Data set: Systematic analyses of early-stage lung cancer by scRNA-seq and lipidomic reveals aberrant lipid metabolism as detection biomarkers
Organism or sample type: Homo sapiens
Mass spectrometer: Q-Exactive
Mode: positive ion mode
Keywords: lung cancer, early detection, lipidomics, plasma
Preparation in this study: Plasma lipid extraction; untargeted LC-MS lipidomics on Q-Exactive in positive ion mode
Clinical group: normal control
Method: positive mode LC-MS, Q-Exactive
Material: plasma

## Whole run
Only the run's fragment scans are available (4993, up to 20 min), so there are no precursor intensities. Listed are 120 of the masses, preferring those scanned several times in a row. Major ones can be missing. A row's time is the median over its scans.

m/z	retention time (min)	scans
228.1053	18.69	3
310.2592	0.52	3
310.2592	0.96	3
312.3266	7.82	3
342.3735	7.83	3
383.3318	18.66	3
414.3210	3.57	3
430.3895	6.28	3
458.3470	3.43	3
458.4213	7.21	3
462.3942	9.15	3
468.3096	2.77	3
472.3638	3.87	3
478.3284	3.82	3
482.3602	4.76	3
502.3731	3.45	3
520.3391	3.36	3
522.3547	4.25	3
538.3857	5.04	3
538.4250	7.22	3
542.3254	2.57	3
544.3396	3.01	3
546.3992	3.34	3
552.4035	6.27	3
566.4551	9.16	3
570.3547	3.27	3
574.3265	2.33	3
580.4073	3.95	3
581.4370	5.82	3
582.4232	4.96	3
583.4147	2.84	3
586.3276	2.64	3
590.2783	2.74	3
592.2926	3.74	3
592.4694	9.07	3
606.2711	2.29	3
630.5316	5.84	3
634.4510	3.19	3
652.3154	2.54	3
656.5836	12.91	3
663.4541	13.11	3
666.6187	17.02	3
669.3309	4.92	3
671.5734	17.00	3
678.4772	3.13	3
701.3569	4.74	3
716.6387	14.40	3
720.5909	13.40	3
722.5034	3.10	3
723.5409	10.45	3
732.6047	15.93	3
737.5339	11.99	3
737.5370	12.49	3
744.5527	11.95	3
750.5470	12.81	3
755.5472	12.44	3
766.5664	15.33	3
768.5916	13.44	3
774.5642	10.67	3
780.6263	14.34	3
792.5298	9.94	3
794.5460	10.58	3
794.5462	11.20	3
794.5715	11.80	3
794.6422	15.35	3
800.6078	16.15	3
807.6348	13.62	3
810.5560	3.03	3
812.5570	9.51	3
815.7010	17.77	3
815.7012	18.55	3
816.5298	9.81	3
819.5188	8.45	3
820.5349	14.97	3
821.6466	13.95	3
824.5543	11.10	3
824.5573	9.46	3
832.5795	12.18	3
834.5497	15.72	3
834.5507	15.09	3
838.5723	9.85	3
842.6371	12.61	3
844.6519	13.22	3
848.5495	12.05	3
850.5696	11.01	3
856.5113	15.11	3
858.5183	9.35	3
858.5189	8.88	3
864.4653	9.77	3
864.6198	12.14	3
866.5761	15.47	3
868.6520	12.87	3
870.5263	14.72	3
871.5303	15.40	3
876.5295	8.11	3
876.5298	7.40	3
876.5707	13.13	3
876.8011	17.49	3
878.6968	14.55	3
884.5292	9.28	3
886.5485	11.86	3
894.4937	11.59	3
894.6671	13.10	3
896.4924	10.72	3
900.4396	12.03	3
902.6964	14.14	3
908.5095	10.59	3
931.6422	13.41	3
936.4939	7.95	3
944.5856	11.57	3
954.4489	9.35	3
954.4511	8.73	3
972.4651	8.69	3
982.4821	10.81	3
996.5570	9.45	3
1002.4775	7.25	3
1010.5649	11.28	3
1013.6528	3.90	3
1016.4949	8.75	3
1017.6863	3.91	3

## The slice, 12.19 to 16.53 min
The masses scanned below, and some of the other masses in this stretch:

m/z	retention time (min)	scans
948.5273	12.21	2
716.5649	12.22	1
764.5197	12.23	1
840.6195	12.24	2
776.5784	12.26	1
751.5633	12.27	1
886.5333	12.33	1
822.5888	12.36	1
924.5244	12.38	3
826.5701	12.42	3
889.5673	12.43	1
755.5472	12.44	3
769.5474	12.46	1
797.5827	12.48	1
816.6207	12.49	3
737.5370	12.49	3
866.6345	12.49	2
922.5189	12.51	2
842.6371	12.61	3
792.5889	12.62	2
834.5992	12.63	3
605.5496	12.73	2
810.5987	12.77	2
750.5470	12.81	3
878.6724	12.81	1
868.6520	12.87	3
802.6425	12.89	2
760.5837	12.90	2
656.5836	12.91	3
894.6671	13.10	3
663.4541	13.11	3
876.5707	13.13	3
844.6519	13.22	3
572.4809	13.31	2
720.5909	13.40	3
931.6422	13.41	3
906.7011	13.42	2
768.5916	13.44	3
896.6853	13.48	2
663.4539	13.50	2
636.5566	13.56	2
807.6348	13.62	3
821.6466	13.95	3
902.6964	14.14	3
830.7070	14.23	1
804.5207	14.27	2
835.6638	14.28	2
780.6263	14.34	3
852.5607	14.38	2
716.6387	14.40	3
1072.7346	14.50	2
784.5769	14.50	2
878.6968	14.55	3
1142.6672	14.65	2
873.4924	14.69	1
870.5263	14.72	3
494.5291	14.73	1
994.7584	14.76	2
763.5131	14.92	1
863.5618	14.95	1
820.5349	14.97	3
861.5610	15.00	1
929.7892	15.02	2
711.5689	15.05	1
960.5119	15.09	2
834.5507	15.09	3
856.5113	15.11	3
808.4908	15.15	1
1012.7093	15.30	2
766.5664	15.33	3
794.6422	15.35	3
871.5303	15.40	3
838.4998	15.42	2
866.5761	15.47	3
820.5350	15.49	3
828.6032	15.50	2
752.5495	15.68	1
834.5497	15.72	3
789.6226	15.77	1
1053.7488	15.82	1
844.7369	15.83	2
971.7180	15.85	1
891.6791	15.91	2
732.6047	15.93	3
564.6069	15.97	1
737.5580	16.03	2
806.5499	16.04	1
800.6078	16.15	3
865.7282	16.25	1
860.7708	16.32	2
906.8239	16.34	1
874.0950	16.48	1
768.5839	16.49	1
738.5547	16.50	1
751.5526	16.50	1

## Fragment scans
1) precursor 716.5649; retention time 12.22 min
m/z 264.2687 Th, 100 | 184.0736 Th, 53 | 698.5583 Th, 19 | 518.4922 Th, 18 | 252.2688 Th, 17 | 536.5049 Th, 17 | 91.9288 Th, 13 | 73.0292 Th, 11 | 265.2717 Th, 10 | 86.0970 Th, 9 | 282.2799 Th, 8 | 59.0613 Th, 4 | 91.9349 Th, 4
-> Precursor loses H2O to 698.5583, C6H12O6 to 536.5049. Fragments with one fitting formula: 86.0970 C5H12N+, 73.0292 C3H5O2+. Tentative formulas, best first: C38H79NNaO9+, score 0.13; C47H74NO4+, score 0.12.

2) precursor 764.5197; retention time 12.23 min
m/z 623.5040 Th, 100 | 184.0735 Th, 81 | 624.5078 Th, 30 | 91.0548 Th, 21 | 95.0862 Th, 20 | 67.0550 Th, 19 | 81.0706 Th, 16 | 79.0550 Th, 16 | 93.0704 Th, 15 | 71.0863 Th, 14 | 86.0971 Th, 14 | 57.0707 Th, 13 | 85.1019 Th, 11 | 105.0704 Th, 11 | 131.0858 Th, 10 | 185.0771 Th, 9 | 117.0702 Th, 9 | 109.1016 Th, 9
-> Composition C43H75NO8P+; not identified further.
Peak formulas, by exact mass:
131.0858 = C10H11+
117.0702 = C9H9+
109.1016 = C8H13+
105.0704 = C8H9+
95.0862 = C7H11+
93.0704 = C7H9+
91.0548 = C7H7+
86.0971 = C5H12N+
85.1019 = C6H13+
81.0706 = C6H9+
79.0550 = C6H7+
71.0863 = C5H11+
67.0550 = C5H7+
57.0707 = C4H9+

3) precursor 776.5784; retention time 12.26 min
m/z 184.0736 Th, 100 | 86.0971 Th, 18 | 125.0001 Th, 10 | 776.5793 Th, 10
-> C42H83NO9P+; most likely C42H82NO9P as [M+H]+. No structure assigned.
Peak formulas, by exact mass:
776.5793 = C42H83NO9P+ precursor
125.0001 = C2H6O4P+
86.0971 = C5H12N+

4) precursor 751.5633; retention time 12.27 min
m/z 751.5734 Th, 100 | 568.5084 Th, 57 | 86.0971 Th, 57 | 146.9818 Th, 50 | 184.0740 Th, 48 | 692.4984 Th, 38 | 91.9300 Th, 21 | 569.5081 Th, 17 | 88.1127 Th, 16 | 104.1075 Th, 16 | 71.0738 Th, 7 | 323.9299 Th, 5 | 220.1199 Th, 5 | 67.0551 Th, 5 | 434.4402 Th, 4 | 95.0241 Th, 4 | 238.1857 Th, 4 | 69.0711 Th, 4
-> Fragments with one fitting formula: 104.1075 C5H14NO+, 95.0241 C4H3N2O+, 88.1127 C5H14N+, 86.0971 C5H12N+, 69.0711 C5H9+, 67.0551 C5H7+.

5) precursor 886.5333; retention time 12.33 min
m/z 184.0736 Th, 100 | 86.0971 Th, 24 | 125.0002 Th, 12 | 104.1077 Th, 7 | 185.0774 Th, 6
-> Fragments with one fitting formula: 104.1077 C5H14NO+, 86.0971 C5H12N+.

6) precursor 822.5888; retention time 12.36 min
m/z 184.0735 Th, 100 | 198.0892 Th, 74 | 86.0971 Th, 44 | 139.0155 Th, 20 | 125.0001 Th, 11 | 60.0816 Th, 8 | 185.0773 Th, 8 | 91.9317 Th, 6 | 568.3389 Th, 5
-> Ion formula probably C47H83NO8P+.

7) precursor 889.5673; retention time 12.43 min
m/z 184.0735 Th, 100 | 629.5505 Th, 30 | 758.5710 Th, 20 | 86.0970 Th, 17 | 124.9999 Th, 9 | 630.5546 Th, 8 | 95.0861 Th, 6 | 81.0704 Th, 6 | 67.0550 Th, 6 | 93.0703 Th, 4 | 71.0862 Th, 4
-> Fragments with one fitting formula: 95.0861 C7H11+, 86.0970 C5H12N+, 81.0704 C6H9+, 67.0550 C5H7+.

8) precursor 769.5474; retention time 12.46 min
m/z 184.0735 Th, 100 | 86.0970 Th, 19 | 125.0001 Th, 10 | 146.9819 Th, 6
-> C42H78N2O8P+; most likely C42H74NO8P as [M+NH4]+. No structure assigned.
Peak formulas, by exact mass:
125.0001 = C2H6O4P+
86.0970 = C5H12N+

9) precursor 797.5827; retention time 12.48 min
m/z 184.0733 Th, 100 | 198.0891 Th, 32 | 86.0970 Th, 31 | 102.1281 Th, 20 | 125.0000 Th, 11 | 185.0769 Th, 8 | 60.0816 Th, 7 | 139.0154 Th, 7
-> Ion formula probably C45H83NO8P+.

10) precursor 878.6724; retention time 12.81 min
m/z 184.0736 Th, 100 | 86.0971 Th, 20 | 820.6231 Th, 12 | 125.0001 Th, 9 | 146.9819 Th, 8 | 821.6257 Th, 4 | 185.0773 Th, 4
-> Ion formula probably C48H95NO10P+. What was isolated is the M+2 isotope of that ion.

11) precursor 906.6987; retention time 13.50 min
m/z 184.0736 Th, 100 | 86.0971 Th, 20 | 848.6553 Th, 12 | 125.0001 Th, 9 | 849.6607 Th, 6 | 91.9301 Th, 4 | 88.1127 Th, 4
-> Composition C53H97NO8P+; not identified further. Likely class: Glycerophospholipids. A better scan would help confirm this.
Peak formulas, by exact mass:
848.6553 = C50H91NO7P+ (C3H6O lost)
125.0001 = C2H6O4P+
88.1127 = C5H14N+
86.0971 = C5H12N+

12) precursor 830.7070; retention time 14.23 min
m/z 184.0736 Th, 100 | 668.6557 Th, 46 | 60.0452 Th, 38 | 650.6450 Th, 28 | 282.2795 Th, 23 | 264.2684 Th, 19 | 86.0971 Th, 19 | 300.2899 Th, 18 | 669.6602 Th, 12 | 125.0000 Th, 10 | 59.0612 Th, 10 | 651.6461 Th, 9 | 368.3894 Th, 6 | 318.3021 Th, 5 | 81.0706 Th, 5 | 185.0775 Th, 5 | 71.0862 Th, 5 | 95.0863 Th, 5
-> Precursor loses C6H10O5 to 668.6557, C6H12O6 to 650.6450. Fragments with one fitting formula: 86.0971 C5H12N+, 81.0706 C6H9+, 60.0452 C2H6NO+, 59.0612 C2H7N2+.

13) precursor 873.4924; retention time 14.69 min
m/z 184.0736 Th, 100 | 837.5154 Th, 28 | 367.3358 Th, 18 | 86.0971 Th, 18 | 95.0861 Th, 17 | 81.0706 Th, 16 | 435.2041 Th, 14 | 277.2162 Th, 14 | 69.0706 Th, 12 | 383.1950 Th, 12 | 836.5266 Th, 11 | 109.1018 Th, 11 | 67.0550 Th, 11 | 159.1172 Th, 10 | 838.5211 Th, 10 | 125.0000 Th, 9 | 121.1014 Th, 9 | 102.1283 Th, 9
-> Precursor loses HCl to 837.5154. Fragments with one fitting formula: 159.1172 C12H15+, 121.1014 C9H13+, 109.1018 C8H13+, 102.1283 C6H16N+, 95.0861 C7H11+, 86.0971 C5H12N+, 81.0706 C6H9+, 69.0706 C5H9+, 67.0550 C5H7+.

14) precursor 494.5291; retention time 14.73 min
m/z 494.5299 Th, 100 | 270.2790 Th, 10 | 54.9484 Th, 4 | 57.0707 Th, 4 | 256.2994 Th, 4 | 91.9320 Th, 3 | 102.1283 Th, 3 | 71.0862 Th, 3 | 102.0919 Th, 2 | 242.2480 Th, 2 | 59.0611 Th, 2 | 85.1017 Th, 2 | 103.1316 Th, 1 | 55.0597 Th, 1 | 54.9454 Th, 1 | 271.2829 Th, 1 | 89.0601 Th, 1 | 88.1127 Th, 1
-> C33H68NO+; most likely C33H67NO as [M+H]+. No structure assigned.
Peak formulas, by exact mass:
494.5299 = C33H68NO+ precursor
270.2790 = C17H36NO+
256.2994 = C17H38N+
242.2480 = C15H32NO+
102.1283 = C6H16N+
102.0919 = C5H12NO+
88.1127 = C5H14N+
85.1017 = C6H13+
71.0862 = C5H11+
57.0707 = C4H9+

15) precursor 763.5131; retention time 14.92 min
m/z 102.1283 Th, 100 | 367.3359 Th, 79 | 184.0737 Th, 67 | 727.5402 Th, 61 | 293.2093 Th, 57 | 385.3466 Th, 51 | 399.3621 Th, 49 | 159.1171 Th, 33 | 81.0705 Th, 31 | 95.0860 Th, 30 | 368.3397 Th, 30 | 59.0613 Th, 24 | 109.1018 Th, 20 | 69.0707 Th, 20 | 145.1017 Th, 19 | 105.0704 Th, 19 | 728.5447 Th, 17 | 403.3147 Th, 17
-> Precursor loses HCl to 727.5402. Fragments with one fitting formula: 159.1171 C12H15+, 145.1017 C11H13+, 109.1018 C8H13+, 105.0704 C8H9+, 102.1283 C6H16N+, 95.0860 C7H11+, 81.0705 C6H9+, 69.0707 C5H9+, 59.0613 C2H7N2+.

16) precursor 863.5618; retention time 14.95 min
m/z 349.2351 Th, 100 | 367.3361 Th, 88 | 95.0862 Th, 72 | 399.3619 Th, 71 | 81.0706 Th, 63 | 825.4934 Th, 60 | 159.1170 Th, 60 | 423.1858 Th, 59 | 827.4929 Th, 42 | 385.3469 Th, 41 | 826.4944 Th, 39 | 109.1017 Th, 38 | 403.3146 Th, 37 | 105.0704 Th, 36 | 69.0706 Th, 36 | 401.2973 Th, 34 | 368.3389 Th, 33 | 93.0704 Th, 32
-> Ion formula probably C52H80O8P+. Another ion of the same compound would help confirm this.
Peak formulas, by exact mass:
399.3619 = C28H47O+
385.3469 = C27H45O+
367.3361 = C27H43+
159.1170 = C12H15+
109.1017 = C8H13+
105.0704 = C8H9+
95.0862 = C7H11+
93.0704 = C7H9+
81.0706 = C6H9+
69.0706 = C5H9+

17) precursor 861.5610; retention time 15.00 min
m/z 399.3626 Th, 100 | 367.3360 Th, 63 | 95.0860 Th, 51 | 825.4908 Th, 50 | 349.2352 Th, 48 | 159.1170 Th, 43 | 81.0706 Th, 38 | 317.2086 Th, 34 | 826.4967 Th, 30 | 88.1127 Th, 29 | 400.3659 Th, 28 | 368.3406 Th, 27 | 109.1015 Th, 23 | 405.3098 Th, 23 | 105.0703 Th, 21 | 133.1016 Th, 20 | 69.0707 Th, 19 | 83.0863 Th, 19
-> Fragments with one fitting formula: 159.1170 C12H15+, 133.1016 C10H13+, 109.1015 C8H13+, 105.0703 C8H9+, 95.0860 C7H11+, 88.1127 C5H14N+, 83.0863 C6H11+, 81.0706 C6H9+, 69.0707 C5H9+.

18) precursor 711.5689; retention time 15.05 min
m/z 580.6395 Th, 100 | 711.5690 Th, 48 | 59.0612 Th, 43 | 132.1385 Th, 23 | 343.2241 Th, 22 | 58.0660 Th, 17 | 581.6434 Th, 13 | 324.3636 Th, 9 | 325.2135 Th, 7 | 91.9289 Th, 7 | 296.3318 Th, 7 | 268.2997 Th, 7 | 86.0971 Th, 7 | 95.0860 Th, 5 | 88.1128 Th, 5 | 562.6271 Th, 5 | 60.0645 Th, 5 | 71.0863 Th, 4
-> Ion formula probably C47H76NaO3+. A better scan would help confirm this. Much of the strong signal is not assigned to this ion.

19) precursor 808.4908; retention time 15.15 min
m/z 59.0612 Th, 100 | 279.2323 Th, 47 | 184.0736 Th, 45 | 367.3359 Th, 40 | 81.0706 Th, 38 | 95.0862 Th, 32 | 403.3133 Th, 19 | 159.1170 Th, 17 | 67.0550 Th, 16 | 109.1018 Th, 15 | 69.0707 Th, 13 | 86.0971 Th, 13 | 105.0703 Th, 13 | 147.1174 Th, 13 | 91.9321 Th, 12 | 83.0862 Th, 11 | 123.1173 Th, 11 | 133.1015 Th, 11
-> Fragments with one fitting formula: 159.1170 C12H15+, 147.1174 C11H15+, 133.1015 C10H13+, 123.1173 C9H15+, 109.1018 C8H13+, 105.0703 C8H9+, 95.0862 C7H11+, 86.0971 C5H12N+, 83.0862 C6H11+, 81.0706 C6H9+, 69.0707 C5H9+, 67.0550 C5H7+, 59.0612 C2H7N2+.

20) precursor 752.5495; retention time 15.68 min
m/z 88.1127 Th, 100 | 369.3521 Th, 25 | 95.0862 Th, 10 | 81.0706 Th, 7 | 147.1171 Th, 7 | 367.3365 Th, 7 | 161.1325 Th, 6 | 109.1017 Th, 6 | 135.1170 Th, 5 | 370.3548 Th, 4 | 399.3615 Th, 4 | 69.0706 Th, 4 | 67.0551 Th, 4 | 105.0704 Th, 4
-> Fragments with one fitting formula: 147.1171 C11H15+, 135.1170 C10H15+, 109.1017 C8H13+, 95.0862 C7H11+, 88.1127 C5H14N+, 81.0706 C6H9+.

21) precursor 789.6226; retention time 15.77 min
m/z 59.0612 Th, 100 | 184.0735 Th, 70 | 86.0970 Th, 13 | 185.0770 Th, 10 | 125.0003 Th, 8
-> Fragments with one fitting formula: 86.0970 C5H12N+, 59.0612 C2H7N2+.

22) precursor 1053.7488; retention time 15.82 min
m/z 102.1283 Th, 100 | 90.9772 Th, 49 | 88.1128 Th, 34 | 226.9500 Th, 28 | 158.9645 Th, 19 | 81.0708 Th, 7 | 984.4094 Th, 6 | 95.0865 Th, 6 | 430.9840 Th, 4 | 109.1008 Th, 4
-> Fragments with one fitting formula: 102.1283 C6H16N+, 95.0865 C7H11+, 88.1128 C5H14N+, 81.0708 C6H9+.

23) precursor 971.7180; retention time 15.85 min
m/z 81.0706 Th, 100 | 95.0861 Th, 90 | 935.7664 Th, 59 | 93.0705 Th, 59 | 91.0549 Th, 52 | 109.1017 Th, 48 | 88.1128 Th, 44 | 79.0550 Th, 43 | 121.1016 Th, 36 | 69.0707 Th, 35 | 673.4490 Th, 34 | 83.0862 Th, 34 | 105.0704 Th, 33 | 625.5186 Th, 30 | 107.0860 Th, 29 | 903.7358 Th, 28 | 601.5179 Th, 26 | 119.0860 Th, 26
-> Fragments with one fitting formula: 121.1016 C9H13+, 119.0860 C9H11+, 109.1017 C8H13+, 107.0860 C8H11+, 105.0704 C8H9+, 95.0861 C7H11+, 93.0705 C7H9+, 91.0549 C7H7+, 88.1128 C5H14N+, 83.0862 C6H11+, 81.0706 C6H9+, 79.0550 C6H7+, 69.0707 C5H9+.

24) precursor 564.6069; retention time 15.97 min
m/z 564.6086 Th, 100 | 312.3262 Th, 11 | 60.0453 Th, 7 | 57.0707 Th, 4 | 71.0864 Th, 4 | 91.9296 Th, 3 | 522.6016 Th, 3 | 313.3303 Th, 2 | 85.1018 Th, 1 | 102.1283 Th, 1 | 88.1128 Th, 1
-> Tentatively N,N-dioctadecylacetamide, CCCCCCCCCCCCCCCCCCN(CCCCCCCCCCCCCCCCCC)C(C)=O or a related isomer (C38H77NO, [M+H]+).
Peak formulas, by exact mass:
564.6086 = C38H78NO+ precursor
522.6016 = C36H76N+ (C2H2O lost)
312.3262 = C20H42NO+
102.1283 = C6H16N+
88.1128 = C5H14N+
85.1018 = C6H13+
71.0864 = C5H11+
60.0453 = C2H6NO+
57.0707 = C4H9+

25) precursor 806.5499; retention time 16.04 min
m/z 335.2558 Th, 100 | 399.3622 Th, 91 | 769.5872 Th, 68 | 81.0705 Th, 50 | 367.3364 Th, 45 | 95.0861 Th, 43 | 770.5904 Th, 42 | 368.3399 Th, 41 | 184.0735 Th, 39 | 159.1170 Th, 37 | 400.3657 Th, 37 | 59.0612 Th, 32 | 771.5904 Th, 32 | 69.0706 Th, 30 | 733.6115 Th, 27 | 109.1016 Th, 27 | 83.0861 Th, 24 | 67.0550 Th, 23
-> Fragments with one fitting formula: 159.1170 C12H15+, 109.1016 C8H13+, 95.0861 C7H11+, 83.0861 C6H11+, 81.0705 C6H9+, 69.0706 C5H9+, 67.0550 C5H7+, 59.0612 C2H7N2+.

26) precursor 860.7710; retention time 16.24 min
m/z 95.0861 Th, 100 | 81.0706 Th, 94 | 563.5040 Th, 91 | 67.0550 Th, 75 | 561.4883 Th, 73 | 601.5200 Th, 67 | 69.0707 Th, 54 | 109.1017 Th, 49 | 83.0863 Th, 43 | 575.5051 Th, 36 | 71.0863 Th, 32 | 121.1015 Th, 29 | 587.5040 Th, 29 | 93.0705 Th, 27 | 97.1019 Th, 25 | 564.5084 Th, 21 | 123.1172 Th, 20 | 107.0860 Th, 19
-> Level 3: TG 51:3 | C54H98O6 | [M+NH4]+. Only the total of carbons and double bonds is known.
Peak formulas, by exact mass:
601.5200 = C39H69O4+
587.5040 = C38H67O4+
575.5051 = C37H67O4+
563.5040 = C36H67O4+
561.4883 = C36H65O4+
123.1172 = C9H15+
121.1015 = C9H13+
109.1017 = C8H13+
107.0860 = C8H11+
97.1019 = C7H13+
95.0861 = C7H11+
93.0705 = C7H9+
83.0863 = C6H11+
81.0706 = C6H9+
71.0863 = C5H11+
69.0707 = C5H9+
67.0550 = C5H7+

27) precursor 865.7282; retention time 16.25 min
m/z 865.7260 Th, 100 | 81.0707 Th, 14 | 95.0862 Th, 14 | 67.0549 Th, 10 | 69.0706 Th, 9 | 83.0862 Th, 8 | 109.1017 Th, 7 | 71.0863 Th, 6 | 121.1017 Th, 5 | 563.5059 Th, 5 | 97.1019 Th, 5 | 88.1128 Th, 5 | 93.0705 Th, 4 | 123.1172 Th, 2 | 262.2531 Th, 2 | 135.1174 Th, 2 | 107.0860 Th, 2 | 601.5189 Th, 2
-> Comes out with scan 26, and together they fit one molecule, C54H98O6, as [M+NH4]+ there and [M+Na]+ here. That would make the ion C54H98NaO6+.
Peak formulas, by exact mass:
865.7260 = C54H98NaO6+ precursor
135.1174 = C10H15+
123.1172 = C9H15+
121.1017 = C9H13+
109.1017 = C8H13+
107.0860 = C8H11+
97.1019 = C7H13+
95.0862 = C7H11+
93.0705 = C7H9+
83.0862 = C6H11+
81.0707 = C6H9+
71.0863 = C5H11+
69.0706 = C5H9+
67.0549 = C5H7+

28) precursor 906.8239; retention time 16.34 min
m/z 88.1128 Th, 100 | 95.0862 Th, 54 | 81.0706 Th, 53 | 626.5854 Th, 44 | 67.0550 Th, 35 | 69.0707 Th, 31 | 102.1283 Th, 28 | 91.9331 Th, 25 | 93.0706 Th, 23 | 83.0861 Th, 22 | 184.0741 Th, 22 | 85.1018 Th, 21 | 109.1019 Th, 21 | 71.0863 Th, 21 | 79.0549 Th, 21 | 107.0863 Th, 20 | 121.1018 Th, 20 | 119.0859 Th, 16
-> Fragments with one fitting formula: 121.1018 C9H13+, 119.0859 C9H11+, 109.1019 C8H13+, 107.0863 C8H11+, 102.1283 C6H16N+, 95.0862 C7H11+, 93.0706 C7H9+, 88.1128 C5H14N+, 85.1018 C6H13+, 83.0861 C6H11+, 81.0706 C6H9+, 79.0549 C6H7+, 71.0863 C5H11+, 69.0707 C5H9+, 67.0550 C5H7+.

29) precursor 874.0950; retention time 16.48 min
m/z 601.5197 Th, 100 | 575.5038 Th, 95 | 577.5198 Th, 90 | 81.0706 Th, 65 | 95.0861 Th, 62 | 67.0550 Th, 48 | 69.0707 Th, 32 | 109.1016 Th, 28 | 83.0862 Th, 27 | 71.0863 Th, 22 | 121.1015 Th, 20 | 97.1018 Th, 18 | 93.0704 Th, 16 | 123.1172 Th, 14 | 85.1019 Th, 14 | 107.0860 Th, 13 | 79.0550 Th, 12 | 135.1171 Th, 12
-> Fragments with one fitting formula: 135.1171 C10H15+, 123.1172 C9H15+, 121.1015 C9H13+, 109.1016 C8H13+, 107.0860 C8H11+, 97.1018 C7H13+, 95.0861 C7H11+, 93.0704 C7H9+, 85.1019 C6H13+, 83.0862 C6H11+, 81.0706 C6H9+, 79.0550 C6H7+, 71.0863 C5H11+, 69.0707 C5H9+, 67.0550 C5H7+.

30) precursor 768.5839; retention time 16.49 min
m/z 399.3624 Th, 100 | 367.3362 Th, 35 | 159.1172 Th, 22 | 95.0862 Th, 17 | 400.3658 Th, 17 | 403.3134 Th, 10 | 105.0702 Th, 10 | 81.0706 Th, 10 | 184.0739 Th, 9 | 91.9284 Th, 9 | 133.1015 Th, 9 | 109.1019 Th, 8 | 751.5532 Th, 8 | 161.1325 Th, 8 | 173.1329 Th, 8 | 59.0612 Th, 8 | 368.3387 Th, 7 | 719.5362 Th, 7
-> Fragments with one fitting formula: 173.1329 C13H17+, 159.1172 C12H15+, 133.1015 C10H13+, 109.1019 C8H13+, 105.0702 C8H9+, 95.0862 C7H11+, 81.0706 C6H9+, 59.0612 C2H7N2+.

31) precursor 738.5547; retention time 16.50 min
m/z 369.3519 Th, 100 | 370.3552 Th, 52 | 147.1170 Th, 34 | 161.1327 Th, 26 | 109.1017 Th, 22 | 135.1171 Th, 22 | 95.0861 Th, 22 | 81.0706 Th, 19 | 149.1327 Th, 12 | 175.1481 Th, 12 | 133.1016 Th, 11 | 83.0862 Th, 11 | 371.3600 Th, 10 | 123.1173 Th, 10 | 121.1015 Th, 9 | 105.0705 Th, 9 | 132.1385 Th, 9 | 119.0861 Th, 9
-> Fragments with one fitting formula: 161.1327 C12H17+, 149.1327 C11H17+, 147.1170 C11H15+, 135.1171 C10H15+, 133.1016 C10H13+, 132.1385 C7H18NO+, 123.1173 C9H15+, 121.1015 C9H13+, 119.0861 C9H11+, 109.1017 C8H13+, 105.0705 C8H9+, 95.0861 C7H11+, 83.0862 C6H11+, 81.0706 C6H9+.

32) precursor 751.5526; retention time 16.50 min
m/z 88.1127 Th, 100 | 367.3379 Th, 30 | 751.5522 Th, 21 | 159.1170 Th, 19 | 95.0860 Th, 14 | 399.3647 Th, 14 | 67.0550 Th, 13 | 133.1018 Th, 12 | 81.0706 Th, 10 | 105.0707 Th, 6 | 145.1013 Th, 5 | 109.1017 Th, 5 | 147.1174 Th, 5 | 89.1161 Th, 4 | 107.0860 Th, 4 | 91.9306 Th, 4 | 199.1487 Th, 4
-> Fragments with one fitting formula: 159.1170 C12H15+, 145.1013 C11H13+, 133.1018 C10H13+, 105.0707 C8H9+, 95.0860 C7H11+, 88.1127 C5H14N+, 81.0706 C6H9+, 67.0550 C5H7+.

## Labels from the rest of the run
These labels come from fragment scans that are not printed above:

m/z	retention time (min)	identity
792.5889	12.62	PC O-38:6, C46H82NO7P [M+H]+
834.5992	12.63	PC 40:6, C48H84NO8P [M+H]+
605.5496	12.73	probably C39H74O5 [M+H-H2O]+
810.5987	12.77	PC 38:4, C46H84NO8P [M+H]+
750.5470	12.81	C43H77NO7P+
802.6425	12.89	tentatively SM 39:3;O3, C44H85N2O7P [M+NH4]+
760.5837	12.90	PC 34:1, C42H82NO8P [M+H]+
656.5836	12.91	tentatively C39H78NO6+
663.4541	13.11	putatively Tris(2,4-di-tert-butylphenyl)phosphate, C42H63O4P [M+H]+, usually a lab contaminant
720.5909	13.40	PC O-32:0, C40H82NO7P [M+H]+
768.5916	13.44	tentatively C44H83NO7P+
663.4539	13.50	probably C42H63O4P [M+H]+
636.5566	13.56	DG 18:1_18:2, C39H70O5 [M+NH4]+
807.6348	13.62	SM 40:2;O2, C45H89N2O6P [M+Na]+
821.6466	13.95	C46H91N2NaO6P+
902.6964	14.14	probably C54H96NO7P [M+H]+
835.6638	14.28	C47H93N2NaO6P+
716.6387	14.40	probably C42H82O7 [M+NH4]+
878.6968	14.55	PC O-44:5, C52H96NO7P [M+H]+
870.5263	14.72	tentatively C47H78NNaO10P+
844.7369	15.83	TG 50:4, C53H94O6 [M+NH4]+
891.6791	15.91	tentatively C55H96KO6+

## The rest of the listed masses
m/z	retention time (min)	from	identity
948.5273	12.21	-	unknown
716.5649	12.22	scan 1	unknown
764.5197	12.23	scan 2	C43H75NO8P+
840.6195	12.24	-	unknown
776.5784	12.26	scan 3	probably C42H82NO9P [M+H]+
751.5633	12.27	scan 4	unknown
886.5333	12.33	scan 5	unknown
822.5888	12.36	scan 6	perhaps an isotope peak of C47H83NO8P+
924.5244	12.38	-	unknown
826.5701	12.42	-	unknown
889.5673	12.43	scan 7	unknown
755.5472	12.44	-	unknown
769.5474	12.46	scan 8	probably C42H74NO8P [M+NH4]+
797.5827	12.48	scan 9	perhaps an isotope peak of C45H83NO8P+
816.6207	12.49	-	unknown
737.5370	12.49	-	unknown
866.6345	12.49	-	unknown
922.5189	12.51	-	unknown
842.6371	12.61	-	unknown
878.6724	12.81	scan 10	perhaps an isotope peak of C48H95NO10P+
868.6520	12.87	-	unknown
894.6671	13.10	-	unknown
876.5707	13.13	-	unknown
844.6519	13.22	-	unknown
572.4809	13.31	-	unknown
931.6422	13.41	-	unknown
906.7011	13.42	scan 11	probably C53H97NO8P+
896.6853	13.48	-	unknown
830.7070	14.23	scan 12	unknown
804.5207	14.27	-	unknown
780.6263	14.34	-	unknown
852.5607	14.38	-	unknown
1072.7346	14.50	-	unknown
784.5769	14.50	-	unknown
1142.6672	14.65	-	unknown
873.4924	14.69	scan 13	unknown
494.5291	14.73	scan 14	probably C33H67NO [M+H]+
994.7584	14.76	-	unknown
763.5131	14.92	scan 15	unknown
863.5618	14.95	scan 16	tentatively C52H80O8P+
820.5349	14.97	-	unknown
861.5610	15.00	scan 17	unknown
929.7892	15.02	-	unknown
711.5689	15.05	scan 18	tentatively C47H76NaO3+ (the spectrum may be mixed)
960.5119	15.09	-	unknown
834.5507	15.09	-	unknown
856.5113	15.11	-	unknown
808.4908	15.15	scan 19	unknown
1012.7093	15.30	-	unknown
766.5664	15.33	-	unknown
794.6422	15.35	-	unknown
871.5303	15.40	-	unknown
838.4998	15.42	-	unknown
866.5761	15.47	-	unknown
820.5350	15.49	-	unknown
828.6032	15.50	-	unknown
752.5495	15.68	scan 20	unknown
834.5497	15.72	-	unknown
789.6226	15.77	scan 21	unknown
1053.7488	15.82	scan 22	unknown
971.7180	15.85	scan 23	unknown
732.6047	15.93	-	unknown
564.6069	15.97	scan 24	tentatively N,N-dioctadecylacetamide or an isomer, C38H77NO [M+H]+
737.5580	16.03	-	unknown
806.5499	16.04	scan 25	unknown
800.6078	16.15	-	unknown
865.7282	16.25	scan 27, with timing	probably [M+Na]+ of the molecule that gives 860.7708 (TG 51:3)
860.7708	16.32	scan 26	TG 51:3, C54H98O6 [M+NH4]+
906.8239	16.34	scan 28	unknown
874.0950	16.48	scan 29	unknown
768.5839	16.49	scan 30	unknown
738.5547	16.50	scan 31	unknown
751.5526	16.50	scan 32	unknown

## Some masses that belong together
- At 16.32 min, 2 masses probably come from one molecule, TG 51:3 (C54H98O6): 860.7708 [M+NH4]+ and 865.7282 [M+Na]+.